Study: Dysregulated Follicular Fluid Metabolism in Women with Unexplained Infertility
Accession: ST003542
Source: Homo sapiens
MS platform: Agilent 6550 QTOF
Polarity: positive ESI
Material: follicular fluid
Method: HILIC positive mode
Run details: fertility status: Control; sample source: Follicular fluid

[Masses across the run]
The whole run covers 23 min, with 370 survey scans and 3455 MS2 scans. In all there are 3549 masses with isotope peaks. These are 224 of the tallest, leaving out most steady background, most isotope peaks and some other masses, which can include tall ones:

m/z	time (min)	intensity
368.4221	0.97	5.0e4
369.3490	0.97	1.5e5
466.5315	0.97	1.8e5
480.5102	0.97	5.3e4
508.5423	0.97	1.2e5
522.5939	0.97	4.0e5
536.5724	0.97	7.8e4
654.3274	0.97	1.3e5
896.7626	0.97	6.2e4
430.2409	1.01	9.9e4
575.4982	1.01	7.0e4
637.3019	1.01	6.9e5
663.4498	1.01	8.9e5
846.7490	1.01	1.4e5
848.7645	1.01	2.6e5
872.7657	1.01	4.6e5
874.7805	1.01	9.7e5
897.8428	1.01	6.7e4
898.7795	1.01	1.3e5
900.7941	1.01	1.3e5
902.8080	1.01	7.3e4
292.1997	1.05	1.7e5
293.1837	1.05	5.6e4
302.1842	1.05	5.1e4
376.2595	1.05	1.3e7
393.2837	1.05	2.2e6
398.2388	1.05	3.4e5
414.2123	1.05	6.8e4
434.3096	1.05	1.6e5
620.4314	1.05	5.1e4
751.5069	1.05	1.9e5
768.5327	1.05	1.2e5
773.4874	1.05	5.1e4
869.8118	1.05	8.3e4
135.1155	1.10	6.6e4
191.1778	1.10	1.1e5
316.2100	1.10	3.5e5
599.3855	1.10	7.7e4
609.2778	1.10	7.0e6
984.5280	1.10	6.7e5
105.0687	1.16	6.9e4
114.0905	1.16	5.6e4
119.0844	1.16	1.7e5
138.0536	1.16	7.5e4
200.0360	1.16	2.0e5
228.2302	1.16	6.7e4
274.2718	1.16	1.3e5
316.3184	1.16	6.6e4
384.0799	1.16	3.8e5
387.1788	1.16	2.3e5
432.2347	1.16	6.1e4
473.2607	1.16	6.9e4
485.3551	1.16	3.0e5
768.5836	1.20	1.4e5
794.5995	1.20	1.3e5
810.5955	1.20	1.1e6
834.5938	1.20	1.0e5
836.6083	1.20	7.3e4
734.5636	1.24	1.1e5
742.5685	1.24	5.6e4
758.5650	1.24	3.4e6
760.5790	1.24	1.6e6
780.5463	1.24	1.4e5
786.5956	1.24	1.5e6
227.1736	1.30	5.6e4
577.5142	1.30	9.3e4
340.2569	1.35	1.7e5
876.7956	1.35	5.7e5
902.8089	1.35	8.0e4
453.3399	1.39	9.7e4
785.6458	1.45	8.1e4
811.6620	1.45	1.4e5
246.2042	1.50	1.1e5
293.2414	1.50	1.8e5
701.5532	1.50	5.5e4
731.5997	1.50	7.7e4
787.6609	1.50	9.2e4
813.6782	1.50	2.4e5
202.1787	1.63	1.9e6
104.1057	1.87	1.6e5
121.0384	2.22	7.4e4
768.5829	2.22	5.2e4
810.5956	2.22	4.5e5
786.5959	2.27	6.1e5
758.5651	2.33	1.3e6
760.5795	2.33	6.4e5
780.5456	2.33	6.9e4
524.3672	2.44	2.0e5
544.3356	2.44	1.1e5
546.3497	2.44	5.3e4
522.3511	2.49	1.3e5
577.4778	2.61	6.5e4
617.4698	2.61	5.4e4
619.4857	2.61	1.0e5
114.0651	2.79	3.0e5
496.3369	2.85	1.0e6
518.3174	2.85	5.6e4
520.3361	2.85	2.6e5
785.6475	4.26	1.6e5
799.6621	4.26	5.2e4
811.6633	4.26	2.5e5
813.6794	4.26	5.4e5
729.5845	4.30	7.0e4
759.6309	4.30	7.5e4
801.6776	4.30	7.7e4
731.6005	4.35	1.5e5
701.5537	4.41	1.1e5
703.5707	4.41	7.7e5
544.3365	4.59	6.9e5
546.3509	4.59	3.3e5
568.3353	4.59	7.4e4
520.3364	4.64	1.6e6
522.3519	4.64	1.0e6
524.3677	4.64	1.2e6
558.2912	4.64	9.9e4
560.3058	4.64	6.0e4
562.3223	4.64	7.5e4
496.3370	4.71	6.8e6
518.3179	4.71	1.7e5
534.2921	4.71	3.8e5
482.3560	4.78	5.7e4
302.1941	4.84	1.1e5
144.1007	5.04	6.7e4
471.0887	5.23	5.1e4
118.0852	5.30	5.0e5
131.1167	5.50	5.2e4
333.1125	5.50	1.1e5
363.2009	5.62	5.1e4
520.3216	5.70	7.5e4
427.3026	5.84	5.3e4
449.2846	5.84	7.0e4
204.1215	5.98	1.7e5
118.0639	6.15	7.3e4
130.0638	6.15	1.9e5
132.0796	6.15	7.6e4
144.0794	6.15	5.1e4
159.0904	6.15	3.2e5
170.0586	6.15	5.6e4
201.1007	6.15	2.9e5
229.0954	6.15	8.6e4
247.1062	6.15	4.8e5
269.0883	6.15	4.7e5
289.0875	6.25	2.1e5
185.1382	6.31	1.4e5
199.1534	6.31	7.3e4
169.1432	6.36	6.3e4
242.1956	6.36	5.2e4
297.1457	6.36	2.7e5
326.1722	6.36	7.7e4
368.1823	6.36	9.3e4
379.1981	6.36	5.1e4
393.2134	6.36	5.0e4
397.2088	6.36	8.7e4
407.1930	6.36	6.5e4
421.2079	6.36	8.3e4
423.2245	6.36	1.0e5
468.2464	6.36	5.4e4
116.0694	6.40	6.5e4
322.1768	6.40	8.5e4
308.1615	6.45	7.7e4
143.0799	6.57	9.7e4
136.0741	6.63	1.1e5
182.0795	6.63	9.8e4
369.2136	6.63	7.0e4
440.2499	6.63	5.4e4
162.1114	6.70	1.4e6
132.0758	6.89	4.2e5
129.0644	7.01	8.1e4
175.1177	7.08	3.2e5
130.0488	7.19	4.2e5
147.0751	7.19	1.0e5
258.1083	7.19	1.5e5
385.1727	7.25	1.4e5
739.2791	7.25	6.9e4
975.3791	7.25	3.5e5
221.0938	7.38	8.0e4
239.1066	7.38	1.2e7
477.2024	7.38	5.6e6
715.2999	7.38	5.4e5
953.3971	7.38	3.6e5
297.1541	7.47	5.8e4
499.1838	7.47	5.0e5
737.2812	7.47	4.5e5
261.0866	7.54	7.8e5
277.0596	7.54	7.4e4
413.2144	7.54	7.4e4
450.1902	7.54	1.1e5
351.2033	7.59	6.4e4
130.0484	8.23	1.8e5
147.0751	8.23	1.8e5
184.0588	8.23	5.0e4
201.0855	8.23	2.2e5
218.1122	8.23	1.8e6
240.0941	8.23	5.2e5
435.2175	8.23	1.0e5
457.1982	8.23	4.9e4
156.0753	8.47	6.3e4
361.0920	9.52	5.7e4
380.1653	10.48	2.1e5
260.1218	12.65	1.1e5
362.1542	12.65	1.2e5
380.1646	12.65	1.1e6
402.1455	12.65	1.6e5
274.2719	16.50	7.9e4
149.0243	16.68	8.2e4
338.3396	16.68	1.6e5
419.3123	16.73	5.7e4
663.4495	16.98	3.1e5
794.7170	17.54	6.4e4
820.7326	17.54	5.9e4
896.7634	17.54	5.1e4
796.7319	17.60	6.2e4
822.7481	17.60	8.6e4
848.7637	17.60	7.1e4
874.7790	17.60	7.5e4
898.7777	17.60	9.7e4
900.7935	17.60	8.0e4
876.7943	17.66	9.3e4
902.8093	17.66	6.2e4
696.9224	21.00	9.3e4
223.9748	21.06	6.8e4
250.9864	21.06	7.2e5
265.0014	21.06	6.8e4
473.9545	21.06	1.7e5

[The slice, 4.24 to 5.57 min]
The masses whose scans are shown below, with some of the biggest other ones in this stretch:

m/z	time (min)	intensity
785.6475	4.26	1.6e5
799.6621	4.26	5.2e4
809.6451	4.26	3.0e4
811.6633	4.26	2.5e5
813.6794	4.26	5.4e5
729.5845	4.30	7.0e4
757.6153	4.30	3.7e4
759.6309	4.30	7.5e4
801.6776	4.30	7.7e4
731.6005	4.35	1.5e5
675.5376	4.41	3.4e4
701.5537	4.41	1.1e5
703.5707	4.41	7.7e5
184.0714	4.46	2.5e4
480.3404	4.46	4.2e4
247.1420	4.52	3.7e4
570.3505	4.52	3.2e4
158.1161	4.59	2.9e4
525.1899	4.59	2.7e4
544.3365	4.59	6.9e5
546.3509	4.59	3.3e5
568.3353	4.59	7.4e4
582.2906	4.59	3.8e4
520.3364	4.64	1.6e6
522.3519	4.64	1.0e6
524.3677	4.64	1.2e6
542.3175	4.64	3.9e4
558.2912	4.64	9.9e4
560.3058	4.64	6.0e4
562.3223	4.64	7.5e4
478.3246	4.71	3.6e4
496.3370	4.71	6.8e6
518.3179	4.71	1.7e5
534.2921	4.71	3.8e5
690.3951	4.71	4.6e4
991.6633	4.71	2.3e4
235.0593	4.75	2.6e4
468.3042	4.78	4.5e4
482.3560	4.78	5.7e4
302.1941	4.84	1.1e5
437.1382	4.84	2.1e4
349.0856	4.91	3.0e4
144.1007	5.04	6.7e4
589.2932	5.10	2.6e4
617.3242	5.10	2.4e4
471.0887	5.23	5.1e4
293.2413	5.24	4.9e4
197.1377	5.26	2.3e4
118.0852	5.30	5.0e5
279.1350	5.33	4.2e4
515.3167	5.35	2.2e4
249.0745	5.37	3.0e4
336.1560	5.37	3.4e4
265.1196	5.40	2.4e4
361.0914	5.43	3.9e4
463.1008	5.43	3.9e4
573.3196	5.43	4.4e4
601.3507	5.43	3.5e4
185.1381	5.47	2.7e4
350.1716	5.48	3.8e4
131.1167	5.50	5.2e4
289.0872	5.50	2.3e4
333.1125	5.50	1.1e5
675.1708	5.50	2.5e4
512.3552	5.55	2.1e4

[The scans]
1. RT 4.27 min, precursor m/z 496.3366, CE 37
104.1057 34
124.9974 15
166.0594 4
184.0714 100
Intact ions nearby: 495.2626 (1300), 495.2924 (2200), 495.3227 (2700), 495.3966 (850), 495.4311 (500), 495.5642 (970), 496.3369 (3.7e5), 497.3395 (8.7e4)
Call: LPC 16:0, C24H50NO7P, [M+H]+; lysophosphatidylcholine by its class-specific fragments. Branching and the place of the chain on the backbone are not determined.
Annotated peaks:
  184.0714 C5H15NO4P+
  104.1057 C5H14NO+

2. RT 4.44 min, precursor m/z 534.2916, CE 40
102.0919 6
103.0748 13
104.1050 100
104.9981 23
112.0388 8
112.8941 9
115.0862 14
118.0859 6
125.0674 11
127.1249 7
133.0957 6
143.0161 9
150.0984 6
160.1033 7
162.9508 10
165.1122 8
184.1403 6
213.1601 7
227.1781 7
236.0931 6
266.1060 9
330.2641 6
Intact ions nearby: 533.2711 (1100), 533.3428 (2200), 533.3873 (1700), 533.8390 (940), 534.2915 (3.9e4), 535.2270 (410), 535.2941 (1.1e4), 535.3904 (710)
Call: Comes out with scan 1, and together they fit one molecule, C24H50NO7P, as [M+H]+ there and [M+K]+ here. Probably LPC 16:0, C24H50NO7P, as [M+K]+. A better scan would help confirm this. (p = 0.74).
Annotated peaks:
  118.0859 C5H12NO2+
  112.0388 C5H6NO2+
  104.1050 C5H14NO+
  103.0748 C5H11O2+

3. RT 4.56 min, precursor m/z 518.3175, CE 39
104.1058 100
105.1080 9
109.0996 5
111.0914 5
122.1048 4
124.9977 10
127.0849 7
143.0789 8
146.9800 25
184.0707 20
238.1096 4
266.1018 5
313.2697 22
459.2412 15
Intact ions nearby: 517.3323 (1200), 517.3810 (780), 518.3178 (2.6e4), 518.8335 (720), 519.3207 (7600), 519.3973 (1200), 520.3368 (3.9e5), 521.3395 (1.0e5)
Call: This mass peaks at the same time as that of scan 1, and together they fit one molecule, C24H50NO7P, as [M+H]+ there and [M+Na]+ here. Probably LPC 16:0, C24H50NO7P, as [M+Na]+. (p = 0.89).
Annotated peaks:
  313.2697 C19H37O3+
  146.9800 C2H5NaO4P+
  109.0996 C8H13+
  104.1058 C5H14NO+

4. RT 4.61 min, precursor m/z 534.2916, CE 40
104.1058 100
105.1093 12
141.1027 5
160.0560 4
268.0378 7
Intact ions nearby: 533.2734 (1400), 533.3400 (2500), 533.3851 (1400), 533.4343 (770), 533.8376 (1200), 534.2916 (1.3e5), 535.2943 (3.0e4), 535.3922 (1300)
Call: This mass peaks at the same time as that of scan 1, and together they fit one molecule, C24H50NO7P, as [M+H]+ there and [M+K]+ here. Probably LPC 16:0, C24H50NO7P, as [M+K]+. A better scan would help confirm this. (p = 0.74).
Annotated peaks:
  104.1058 C5H14NO+

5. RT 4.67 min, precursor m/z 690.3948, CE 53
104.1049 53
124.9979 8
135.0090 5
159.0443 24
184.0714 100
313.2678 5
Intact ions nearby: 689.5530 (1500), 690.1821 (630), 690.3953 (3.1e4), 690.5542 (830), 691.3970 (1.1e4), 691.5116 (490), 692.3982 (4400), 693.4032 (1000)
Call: Probably PC 26:4;O3, C34H60NO11P, as [M+H]+. (p = 0.78).
Annotated peaks:
  184.0714 C5H15NO4P+
  124.9979 C2H6O4P+
  104.1049 C5H14NO+

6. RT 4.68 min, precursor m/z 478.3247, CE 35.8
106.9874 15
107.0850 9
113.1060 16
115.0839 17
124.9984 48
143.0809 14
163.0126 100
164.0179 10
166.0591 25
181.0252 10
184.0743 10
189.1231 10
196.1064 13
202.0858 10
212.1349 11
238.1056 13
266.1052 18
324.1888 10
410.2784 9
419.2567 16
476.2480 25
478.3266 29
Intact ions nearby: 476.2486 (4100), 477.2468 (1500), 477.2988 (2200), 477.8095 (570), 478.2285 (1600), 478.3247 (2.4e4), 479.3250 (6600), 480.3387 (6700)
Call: Best ion formula, uncertain: C24H49NO6P+. A better scan would help confirm this.

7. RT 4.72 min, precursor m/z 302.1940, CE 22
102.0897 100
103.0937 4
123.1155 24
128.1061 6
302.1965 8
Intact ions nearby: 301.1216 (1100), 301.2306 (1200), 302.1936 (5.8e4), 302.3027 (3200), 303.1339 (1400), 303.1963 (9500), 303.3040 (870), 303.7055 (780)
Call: [M+H]+ of C15H27NO5; a weak lead is CC1(C)CC(OC(=O)CCC(=O)O)CC(C)(C)N1CCO or something close to it. (p = 0.52).
Candidates for C15H27NO5 [M+H]+, with the chance of each:
  CC1(C)CC(OC(=O)CCC(=O)O)CC(C)(C)N1CCO (0.38)
  CC1(C)CC(O)CC(C)(C)N1CCOC(=O)CCC(=O)O (0.05)
  CCON1C(C)(C)CC(OC(=O)CCC(=O)O)CC1(C)C (0.04)
  CC(O)N1C(C)(C)CC(OC(=O)CCC(=O)O)CC1(C)C (0.03)
  not listed (0.50)
Annotated peaks:
  128.1061 C7H14NO+
  123.1155 C9H15+
  102.0897 C5H12NO+

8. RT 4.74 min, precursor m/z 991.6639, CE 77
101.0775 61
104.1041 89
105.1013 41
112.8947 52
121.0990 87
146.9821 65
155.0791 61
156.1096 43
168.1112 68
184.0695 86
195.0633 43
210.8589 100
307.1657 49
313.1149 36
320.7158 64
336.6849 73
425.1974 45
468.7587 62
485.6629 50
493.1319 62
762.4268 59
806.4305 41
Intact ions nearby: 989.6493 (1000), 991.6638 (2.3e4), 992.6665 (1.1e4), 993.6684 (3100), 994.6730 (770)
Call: This mass peaks at the same time as that of scan 1, and the two masses fit one molecule, C24H50NO7P, as [M+H]+ there and [2M+H]+ here. The ion is then C48H101N2O14P2+.

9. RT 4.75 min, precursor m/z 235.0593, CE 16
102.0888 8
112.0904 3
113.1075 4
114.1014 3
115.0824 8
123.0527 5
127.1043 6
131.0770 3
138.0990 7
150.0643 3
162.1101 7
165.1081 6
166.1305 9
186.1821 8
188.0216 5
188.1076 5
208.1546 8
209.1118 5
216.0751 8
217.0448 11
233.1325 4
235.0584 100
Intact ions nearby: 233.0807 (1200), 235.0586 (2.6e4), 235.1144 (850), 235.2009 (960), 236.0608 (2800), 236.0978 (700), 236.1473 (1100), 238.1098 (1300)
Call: Small ions: 114.1014 C5H12N3+. No formula scored well. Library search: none.

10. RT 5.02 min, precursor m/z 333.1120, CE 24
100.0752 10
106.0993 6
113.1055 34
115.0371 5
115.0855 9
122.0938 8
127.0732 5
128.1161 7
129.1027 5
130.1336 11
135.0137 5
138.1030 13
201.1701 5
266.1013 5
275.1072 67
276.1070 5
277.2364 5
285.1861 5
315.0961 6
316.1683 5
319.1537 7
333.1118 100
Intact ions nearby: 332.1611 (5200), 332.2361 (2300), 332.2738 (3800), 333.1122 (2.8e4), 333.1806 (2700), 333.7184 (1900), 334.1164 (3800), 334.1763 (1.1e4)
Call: Small ions: 115.0855 C5H11N2O+. No formula scored well. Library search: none.

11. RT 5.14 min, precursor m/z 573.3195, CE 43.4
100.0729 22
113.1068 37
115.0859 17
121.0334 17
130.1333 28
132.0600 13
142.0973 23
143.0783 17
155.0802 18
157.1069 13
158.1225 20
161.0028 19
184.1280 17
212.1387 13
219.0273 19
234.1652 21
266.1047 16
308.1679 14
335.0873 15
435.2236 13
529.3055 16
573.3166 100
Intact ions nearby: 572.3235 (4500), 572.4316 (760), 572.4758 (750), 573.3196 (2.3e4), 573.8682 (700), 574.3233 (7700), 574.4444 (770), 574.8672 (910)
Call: Small ions: 157.1069 C6H13N4O+, 155.0802 C7H11N2O2+. No formula scored well. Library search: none.

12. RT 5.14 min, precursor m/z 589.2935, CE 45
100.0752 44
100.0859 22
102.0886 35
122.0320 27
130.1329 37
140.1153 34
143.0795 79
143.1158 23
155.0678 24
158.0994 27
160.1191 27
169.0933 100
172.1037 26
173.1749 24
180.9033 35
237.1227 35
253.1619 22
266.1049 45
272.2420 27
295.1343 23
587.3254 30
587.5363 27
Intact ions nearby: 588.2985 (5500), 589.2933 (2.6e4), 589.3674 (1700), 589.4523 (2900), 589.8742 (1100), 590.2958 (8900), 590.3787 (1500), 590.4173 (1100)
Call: Small ions: 143.0795 C6H11N2O2+, 100.0859 C4H10N3+. No formula scored well. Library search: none.

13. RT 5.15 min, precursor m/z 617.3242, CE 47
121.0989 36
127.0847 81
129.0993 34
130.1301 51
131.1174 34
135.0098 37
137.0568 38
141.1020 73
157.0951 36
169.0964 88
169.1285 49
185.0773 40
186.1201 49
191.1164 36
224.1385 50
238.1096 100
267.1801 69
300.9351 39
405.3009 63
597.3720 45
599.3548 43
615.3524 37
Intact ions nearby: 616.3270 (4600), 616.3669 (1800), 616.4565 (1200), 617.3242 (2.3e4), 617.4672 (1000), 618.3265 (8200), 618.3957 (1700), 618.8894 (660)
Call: Small ions: 157.0951 C7H13N2O2+, 127.0847 C6H11N2O+. No formula scored well. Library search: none.

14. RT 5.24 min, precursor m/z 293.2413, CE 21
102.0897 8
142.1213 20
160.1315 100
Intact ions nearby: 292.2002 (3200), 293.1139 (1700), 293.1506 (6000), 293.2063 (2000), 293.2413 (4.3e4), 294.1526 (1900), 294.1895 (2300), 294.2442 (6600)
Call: Tentatively Edetol, CC(O)CN(CCN(CC(C)O)CC(C)O)CC(C)O (C14H32N2O4, [M+H]+). (p = 0.51). Likely class: Organonitrogen compounds.
Candidates for C14H32N2O4 [M+H]+, with the chance of each:
  Edetol, CC(O)CN(CCN(CC(C)O)CC(C)O)CC(C)O (0.51)
  not listed (0.49)
Annotated peaks:
  160.1315 C8H18NO2+
  142.1213 C8H16NO+
  102.0897 C5H12NO+

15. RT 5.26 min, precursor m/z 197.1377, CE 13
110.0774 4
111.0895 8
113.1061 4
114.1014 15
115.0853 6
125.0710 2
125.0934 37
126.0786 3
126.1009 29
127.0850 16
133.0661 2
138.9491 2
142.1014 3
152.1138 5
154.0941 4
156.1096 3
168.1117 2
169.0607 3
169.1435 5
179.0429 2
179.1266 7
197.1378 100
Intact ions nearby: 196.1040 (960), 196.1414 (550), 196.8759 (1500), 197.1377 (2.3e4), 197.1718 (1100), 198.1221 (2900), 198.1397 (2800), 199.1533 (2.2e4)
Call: Neutral losses: H2O to 179.1266, CO to 169.1435. Tentative formulas, best first: C9H17N4O+ 0.80. If C9H17N4O+: assigned ions: 179.1266 C9H15N4+, 169.1435 C8H17N4+, 168.1117 C8H14N3O+, 127.0850 C6H11N2O+, 126.1009 C6H12N3+, 115.0853 C5H11N2O+, 114.1014 C5H12N3+, 113.1061 C6H13N2+, 111.0895 C6H11N2+. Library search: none.

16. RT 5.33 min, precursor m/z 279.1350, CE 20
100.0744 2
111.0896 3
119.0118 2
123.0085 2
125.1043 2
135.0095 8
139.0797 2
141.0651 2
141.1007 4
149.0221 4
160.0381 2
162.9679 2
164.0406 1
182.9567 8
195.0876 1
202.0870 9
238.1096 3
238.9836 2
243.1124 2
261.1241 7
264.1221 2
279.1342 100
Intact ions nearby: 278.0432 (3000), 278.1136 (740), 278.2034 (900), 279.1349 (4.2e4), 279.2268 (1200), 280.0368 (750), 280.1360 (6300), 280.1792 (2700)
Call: Neutral losses: H2O to 261.1241, 2 H2O to 243.1124. Small ions: 141.1007 C7H13N2O+, 100.0744 C5H10NO+. No formula scored well. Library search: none.

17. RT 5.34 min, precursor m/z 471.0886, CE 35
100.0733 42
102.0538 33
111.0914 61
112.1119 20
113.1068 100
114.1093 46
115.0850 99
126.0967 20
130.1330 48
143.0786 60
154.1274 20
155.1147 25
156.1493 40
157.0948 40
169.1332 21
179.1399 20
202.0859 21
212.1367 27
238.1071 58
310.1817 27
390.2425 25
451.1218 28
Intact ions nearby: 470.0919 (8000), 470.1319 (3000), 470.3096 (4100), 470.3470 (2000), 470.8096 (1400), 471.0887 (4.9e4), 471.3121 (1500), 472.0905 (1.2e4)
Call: Small ions: 115.0850 C5H11N2O+, 102.0538 C4H8NO2+. No formula scored well. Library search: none.

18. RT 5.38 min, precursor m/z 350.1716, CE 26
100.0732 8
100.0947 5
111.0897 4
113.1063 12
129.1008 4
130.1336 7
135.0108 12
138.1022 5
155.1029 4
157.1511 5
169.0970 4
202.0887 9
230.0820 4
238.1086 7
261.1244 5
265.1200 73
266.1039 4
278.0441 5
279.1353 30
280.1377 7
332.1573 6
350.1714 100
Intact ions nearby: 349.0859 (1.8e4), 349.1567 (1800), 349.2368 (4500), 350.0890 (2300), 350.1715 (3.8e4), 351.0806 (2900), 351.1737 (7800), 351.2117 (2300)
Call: Small ions: 129.1008 C6H13N2O+, 113.1063 C6H13N2+. No formula scored well. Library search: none.

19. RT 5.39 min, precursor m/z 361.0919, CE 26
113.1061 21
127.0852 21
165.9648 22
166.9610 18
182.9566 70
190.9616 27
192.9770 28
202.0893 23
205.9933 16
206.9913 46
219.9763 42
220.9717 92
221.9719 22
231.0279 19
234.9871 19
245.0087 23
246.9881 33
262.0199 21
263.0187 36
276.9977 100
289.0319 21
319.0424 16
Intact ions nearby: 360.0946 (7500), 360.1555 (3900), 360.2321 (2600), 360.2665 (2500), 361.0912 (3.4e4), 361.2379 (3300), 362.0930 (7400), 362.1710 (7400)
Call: Small ions: 127.0852 C6H11N2O+, 113.1061 C6H13N2+. No formula scored well. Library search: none.

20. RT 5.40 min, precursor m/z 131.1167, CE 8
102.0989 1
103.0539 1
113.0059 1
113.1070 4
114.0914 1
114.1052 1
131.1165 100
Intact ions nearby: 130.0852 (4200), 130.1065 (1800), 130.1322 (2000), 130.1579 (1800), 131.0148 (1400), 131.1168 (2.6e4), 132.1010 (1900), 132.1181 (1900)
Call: Best ion formula, uncertain: C6H15N2O+. A better scan would help confirm this.

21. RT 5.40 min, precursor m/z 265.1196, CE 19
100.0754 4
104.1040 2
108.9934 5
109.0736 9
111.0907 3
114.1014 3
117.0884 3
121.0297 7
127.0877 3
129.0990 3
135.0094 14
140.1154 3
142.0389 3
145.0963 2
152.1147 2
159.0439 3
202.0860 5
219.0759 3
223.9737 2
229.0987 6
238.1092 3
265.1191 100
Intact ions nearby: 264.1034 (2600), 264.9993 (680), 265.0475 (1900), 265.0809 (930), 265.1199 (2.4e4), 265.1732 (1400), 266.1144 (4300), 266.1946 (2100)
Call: Best ion formula, uncertain: C18H17O2+. A better scan would help confirm this.

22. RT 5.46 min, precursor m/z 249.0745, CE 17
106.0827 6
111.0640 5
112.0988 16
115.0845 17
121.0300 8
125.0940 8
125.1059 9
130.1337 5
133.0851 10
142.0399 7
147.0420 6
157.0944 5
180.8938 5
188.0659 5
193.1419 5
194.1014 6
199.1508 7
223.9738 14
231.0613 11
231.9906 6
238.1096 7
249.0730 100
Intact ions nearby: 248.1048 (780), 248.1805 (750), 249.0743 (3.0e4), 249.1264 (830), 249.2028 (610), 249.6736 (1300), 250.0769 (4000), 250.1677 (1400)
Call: No formula scored well. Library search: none.

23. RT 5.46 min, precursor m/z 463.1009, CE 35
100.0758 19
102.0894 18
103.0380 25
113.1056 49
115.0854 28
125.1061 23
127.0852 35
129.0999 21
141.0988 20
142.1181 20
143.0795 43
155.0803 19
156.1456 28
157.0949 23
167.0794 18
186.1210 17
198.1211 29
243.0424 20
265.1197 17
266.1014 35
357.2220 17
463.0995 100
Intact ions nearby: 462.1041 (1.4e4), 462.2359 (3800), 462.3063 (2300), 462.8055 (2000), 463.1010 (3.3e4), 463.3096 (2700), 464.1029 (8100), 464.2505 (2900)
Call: C17H17FN8O5P+ fits the precursor's mass; [M+H]+ of C17H16FN8O5P. Structure not assigned.
Annotated peaks:
  463.0995 C17H17FN8O5P+ precursor
  143.0795 C6H11N2O2+
  127.0852 C6H11N2O+
  125.1061 C7H13N2+
  115.0854 C5H11N2O+
  102.0894 C5H12NO+

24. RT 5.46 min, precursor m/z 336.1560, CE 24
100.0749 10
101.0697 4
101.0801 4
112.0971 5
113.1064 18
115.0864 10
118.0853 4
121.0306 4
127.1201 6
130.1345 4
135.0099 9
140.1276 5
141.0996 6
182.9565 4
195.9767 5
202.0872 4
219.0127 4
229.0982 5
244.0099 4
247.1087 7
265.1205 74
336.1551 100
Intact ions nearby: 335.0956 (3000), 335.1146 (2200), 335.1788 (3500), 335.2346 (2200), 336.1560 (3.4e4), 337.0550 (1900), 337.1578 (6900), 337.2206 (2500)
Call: Small ions: 118.0853 C5H12NO2+, 113.1064 C6H13N2+, 101.0697 C4H9N2O+, 100.0749 C5H10NO+. No formula scored well. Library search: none.

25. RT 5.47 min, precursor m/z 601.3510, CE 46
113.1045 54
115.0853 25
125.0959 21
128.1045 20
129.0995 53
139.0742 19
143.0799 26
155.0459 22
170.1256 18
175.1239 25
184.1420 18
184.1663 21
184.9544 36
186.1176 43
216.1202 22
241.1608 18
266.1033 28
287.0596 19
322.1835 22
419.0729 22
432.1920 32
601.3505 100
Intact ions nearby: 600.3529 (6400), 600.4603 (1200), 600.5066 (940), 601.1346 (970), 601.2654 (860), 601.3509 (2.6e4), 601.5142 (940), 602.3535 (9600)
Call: Small ions: 143.0799 C6H11N2O2+, 139.0742 C8H11O2+, 115.0853 C5H11N2O+. No formula scored well. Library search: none.

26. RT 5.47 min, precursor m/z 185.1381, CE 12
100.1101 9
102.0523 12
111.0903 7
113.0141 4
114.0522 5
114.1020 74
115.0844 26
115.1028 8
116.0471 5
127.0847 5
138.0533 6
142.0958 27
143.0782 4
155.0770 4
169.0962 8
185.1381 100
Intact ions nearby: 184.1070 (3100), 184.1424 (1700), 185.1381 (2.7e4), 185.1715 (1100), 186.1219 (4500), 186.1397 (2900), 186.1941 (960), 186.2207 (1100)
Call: Small ions: 142.0958 C6H12N3O+, 127.0847 C6H11N2O+, 111.0903 C6H11N2+. No formula scored well. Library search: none.

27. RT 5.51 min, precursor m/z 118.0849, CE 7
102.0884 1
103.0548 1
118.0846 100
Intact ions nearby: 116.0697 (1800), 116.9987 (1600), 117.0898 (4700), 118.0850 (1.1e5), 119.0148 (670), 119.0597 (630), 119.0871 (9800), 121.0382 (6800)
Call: Best ion formula, uncertain: C5H12NO2+. A better scan would help confirm this.

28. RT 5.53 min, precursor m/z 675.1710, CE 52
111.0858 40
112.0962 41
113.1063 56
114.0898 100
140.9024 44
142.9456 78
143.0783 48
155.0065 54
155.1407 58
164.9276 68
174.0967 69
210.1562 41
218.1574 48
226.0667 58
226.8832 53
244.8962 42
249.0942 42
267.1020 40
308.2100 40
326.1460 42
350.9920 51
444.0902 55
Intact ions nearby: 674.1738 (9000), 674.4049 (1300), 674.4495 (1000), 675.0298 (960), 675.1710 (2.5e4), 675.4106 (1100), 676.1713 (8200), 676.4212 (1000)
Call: Small ions: 114.0898 C6H12NO+, 113.1063 C6H13N2+. No formula scored well. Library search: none.

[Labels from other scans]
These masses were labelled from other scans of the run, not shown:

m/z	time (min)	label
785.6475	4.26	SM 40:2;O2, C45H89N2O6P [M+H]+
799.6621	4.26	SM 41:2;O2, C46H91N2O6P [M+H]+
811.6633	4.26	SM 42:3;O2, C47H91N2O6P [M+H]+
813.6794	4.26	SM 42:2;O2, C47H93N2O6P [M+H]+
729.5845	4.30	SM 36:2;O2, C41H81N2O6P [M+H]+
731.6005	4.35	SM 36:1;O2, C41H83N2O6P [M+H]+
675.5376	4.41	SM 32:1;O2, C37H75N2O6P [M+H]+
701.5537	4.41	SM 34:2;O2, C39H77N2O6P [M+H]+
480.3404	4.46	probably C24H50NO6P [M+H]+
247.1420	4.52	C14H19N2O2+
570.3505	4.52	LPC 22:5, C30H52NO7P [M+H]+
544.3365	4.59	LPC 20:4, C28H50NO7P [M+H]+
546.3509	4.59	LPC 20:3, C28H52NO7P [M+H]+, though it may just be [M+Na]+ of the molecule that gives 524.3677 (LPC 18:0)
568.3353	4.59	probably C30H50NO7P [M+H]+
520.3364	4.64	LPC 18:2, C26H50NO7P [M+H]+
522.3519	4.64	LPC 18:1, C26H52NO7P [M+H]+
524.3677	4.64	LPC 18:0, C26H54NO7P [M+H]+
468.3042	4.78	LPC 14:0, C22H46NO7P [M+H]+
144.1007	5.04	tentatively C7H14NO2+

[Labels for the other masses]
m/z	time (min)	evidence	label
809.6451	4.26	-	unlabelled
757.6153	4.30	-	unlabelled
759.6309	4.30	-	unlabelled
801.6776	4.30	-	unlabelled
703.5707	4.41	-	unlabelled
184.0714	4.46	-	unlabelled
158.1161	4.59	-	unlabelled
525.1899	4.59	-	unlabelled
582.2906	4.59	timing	probably [M+K]+ of the molecule that gives 544.3365 (LPC 20:4)
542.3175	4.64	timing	probably [M+Na]+ of the molecule that gives 520.3364 (LPC 18:2)
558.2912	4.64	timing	probably [M+K]+ of the molecule that gives 520.3364 (LPC 18:2)
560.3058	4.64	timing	probably [M+K]+ of the molecule that gives 522.3519 (LPC 18:1)
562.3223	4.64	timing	probably [M+K]+ of the molecule that gives 524.3677 (LPC 18:0)
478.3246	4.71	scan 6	tentatively C24H49NO6P+
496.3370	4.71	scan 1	LPC 16:0, C24H50NO7P [M+H]+
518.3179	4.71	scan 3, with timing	probably [M+Na]+ of the molecule that gives 496.3370 (LPC 16:0)
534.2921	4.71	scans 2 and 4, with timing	probably [M+K]+ of the molecule that gives 496.3370 (LPC 16:0)
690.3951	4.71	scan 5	likely PC 26:4;O3, C34H60NO11P [M+H]+
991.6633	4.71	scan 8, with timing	probably [2M+H]+ of the molecule that gives 496.3370 (LPC 16:0)
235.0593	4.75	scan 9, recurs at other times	unlabelled (perhaps background, or a peak's tail)
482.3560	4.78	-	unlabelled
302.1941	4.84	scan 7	tentatively CC1(C)CC(OC(=O)CCC(=O)O)CC(C)(C)N1CCO or an isomer, C15H27NO5 [M+H]+, usually a lab contaminant
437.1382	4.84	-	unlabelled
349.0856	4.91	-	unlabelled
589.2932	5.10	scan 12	unlabelled
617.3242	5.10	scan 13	unlabelled
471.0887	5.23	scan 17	unlabelled
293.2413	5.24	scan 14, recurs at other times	tentatively Edetol, C14H32N2O4 [M+H]+, usually a lab contaminant (perhaps background, or a peak's tail)
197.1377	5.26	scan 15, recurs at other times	unlabelled (perhaps background, or a peak's tail)
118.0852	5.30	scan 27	tentatively C5H12NO2+
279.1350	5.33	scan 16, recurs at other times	unlabelled (perhaps background, or a peak's tail)
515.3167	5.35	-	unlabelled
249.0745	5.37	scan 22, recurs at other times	unlabelled (perhaps background, or a peak's tail)
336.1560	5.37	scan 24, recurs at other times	unlabelled (perhaps background, or a peak's tail)
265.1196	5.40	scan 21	tentatively C18H17O2+
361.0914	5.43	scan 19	unlabelled
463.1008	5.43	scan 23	probably C17H16FN8O5P [M+H]+
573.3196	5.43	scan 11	unlabelled
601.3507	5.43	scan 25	unlabelled
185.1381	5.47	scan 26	unlabelled
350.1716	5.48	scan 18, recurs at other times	unlabelled (perhaps background, or a peak's tail)
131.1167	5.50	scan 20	tentatively C6H15N2O+
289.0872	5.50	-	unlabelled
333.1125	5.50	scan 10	unlabelled
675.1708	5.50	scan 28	unlabelled
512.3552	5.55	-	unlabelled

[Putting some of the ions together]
- At 4.59 min, 2 masses probably come from one molecule, LPC 20:4 (C28H50NO7P): 544.3365 [M+H]+ and 582.2906 [M+K]+.
- At 4.64 min, 3 masses probably come from one molecule, LPC 18:2 (C26H50NO7P): 520.3364 [M+H]+, 542.3175 [M+Na]+ and 558.2912 [M+K]+.
- At 4.64 min, 2 masses probably come from one molecule, LPC 18:0 (C26H54NO7P): 524.3677 [M+H]+ and 562.3223 [M+K]+.
- At 4.64 min, 2 masses probably come from one molecule, LPC 18:1 (C26H52NO7P): 522.3519 [M+H]+ and 560.3058 [M+K]+.
- At 4.71 min, 4 masses probably come from one molecule, LPC 16:0 (C24H50NO7P): 496.3370 [M+H]+, 518.3179 [M+Na]+, 534.2921 [M+K]+ and 991.6633 [2M+H]+.